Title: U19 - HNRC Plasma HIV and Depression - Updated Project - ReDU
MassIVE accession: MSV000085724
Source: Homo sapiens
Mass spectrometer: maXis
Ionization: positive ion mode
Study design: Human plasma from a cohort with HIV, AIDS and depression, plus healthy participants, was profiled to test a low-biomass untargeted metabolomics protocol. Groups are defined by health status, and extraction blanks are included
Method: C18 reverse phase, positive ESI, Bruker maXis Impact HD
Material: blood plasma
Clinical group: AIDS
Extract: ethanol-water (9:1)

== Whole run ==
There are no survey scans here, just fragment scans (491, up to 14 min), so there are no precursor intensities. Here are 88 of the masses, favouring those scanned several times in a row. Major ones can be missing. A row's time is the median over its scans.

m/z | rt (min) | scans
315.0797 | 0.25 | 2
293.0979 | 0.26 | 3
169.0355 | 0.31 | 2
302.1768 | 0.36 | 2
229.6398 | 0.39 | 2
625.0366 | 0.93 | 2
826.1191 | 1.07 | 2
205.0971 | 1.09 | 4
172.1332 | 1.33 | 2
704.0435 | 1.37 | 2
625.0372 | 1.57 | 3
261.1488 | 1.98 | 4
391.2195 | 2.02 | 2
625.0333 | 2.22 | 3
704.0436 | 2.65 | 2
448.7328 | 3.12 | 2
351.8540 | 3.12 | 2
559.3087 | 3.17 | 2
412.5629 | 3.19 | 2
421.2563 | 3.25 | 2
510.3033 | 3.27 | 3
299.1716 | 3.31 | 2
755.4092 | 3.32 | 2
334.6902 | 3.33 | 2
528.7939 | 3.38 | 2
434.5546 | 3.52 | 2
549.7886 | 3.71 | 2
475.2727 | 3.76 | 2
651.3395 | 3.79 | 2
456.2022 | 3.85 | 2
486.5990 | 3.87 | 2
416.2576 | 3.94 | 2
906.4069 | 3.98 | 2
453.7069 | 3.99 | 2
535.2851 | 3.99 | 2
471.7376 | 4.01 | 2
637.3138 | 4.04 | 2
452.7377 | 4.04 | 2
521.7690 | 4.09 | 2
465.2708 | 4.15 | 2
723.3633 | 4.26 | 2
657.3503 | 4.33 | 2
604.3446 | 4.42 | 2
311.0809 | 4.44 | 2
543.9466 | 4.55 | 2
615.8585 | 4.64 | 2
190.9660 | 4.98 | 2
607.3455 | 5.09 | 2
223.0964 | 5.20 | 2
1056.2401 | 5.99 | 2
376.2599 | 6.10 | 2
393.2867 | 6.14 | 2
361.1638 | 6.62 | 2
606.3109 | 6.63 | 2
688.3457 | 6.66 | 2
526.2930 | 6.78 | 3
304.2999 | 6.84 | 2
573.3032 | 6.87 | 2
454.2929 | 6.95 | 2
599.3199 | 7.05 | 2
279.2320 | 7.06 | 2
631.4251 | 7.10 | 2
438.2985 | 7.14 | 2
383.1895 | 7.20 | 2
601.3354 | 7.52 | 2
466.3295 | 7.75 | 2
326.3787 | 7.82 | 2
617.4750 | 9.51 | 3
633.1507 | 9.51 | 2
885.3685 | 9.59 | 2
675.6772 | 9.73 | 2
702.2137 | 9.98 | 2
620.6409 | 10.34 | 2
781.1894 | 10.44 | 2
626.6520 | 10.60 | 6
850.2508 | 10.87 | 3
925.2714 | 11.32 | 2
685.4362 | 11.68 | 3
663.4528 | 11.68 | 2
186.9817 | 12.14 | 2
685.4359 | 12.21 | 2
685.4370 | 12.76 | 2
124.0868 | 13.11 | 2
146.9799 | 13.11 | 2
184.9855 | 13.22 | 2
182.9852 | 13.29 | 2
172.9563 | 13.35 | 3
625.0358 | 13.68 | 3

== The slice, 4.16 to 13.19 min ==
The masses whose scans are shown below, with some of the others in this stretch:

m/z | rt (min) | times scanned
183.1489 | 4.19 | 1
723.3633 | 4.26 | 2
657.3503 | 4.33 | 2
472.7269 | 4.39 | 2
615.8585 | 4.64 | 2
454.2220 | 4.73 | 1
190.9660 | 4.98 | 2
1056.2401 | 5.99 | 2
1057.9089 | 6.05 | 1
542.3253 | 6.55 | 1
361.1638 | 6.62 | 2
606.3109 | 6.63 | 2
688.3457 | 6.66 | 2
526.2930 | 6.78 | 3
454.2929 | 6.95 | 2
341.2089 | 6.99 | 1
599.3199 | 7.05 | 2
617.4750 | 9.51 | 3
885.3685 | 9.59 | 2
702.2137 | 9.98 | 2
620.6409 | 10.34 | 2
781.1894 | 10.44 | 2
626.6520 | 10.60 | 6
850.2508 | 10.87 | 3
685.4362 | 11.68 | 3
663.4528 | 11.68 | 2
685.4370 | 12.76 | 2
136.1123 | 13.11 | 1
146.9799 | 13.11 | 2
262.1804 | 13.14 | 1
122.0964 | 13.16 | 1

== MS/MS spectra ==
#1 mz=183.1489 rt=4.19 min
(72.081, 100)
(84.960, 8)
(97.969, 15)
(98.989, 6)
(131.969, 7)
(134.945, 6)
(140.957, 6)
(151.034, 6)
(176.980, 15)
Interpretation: Ion formula probably C10H19N2O+. Confidence 0.84.

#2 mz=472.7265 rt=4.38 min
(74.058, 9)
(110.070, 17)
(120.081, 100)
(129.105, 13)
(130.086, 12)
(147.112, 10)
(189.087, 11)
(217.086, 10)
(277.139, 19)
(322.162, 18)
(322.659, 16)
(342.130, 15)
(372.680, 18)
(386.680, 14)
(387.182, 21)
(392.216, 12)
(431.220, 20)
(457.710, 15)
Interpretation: Fragments with one fitting formula: 130.086 C6H12NO2+, 120.081 C8H10N+. Possible markers: 120.081 (phenylalanine immonium).

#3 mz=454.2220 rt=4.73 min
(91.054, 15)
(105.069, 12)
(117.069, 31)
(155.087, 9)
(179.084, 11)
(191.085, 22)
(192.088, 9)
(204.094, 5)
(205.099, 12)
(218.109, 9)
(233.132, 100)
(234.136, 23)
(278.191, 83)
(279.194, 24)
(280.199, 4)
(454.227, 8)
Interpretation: Likely C[N+](C)(CCC=C1c2ccccc2CCc2ccccc21)C1OC(C(=O)[O-])C(O)C(O)C1O (C26H31NO6, [M+H]+). Confidence 0.76.
Structure candidates for C26H31NO6 [M+H]+, most likely first:
C[N+](C)(CCC=C1c2ccccc2CCc2ccccc21)C1OC(C(=O)[O-])C(O)C(O)C1O: 76%
something else: 24%

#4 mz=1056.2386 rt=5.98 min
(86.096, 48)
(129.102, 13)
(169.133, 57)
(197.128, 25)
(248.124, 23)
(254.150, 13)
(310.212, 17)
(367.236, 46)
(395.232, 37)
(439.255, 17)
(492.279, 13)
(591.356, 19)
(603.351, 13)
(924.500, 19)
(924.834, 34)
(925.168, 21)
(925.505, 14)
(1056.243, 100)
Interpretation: Fragments with one fitting formula: 86.096 C5H12N+. Possible markers: 86.096 (leucine or isoleucine immonium).

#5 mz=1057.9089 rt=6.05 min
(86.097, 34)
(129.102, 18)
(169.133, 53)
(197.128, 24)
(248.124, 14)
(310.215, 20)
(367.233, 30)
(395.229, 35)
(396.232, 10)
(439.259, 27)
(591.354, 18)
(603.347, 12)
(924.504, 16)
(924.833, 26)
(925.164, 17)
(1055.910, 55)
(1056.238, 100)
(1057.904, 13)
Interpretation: Fragments with one fitting formula: 169.133 C9H17N2O+, 129.102 C6H13N2O+, 86.097 C5H12N+. Possible markers: 86.097 (leucine or isoleucine immonium).

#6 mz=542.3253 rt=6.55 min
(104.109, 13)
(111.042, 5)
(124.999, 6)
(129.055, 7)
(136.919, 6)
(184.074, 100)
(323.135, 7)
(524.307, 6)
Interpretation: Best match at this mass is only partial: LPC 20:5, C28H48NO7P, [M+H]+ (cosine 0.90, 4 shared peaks).

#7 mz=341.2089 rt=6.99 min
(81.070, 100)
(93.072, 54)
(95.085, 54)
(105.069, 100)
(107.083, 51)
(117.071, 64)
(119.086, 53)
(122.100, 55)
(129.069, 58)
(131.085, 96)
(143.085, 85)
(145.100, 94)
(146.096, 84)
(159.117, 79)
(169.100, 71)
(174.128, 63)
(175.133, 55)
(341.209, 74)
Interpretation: Ion formula probably C20H30NaO3+.

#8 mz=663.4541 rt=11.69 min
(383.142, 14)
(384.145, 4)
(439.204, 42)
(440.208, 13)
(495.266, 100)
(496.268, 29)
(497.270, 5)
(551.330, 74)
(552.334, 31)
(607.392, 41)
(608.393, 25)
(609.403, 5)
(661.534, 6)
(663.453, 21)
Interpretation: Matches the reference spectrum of Tris(2,4-di-tert-butylphenyl)phosphate. Formula C42H63O4P, ion [M+H]+, structure CC(C)(C)c1ccc(OP(=O)(Oc2ccc(C(C)(C)C)cc2C(C)(C)C)Oc2ccc(C(C)(C)C)cc2C(C)(C)C)c(C(C)(C)C)c1. (Organic acids and derivatives > Organic phosphoric acids and derivatives)

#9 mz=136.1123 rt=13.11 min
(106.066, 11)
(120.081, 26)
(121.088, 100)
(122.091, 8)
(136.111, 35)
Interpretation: Ion formula C9H14N+; adduct and structure open. Confidence 1.00.

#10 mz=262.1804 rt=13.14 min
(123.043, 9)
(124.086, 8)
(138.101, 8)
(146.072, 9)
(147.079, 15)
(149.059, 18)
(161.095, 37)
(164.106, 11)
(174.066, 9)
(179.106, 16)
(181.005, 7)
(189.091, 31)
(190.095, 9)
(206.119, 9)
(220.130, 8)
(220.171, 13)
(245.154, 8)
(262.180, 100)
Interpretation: Ion formula C16H24NO2+; adduct and structure open. Confidence 0.99.

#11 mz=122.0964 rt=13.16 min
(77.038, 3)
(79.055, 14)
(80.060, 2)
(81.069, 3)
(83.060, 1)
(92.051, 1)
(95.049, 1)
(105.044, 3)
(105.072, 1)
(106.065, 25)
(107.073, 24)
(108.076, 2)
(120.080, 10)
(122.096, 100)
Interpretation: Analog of 3,5-Dimethylpyridine (Cc1cncc(C)c1); mass difference +14.0157, +CH2. That gives C8H11N ([M+H]+). Likely change: one more CH2 (methylated form or homolog). The formula is firmer than the structure.

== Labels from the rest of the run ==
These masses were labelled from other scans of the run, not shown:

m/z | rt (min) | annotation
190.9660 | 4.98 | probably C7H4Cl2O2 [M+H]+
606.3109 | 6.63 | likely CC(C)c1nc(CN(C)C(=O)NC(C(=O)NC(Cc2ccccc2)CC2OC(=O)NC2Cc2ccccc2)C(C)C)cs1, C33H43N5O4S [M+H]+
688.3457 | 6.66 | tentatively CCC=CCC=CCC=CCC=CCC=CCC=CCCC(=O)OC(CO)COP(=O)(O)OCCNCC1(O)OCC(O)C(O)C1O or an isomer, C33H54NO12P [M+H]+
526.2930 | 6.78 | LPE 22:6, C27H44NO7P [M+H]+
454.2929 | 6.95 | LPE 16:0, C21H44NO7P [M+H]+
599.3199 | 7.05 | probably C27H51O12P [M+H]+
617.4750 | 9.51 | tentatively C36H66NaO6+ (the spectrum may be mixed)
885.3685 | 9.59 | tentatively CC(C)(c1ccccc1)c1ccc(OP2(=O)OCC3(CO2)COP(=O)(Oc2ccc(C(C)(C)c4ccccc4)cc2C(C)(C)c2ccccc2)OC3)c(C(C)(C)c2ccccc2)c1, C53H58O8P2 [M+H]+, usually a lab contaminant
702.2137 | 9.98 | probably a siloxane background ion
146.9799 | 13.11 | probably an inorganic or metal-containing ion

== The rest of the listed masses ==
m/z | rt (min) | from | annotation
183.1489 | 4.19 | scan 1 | tentatively C10H19N2O+
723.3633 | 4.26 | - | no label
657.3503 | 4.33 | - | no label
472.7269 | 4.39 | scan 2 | no label
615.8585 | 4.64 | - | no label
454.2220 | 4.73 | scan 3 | likely C[N+](C)(CCC=C1c2ccccc2CCc2ccccc21)C1OC(C(=O)[O-])C(O)C(O)C1O, C26H31NO6 [M+H]+
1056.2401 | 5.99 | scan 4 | no label
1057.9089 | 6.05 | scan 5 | no label
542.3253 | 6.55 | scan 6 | no label
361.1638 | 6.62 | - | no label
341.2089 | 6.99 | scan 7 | tentatively C20H30NaO3+
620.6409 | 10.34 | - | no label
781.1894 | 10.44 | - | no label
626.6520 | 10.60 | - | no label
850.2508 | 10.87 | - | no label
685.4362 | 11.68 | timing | probably [M+Na]+ of the molecule that gives 663.4528 (putatively Tris(2,4-di-tert-butylphenyl)phosphate), usually a lab contaminant
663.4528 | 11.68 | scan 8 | putatively Tris(2,4-di-tert-butylphenyl)phosphate, C42H63O4P [M+H]+, usually a lab contaminant
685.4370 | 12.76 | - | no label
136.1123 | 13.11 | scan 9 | C9H14N+
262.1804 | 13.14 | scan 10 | C16H24NO2+
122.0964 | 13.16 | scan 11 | probably C8H11N [M+H]+

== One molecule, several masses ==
- At 11.68 min, 2 masses probably come from one molecule, putatively Tris(2,4-di-tert-butylphenyl)phosphate (C42H63O4P), usually a lab contaminant: 663.4528 [M+H]+ and 685.4362 [M+Na]+.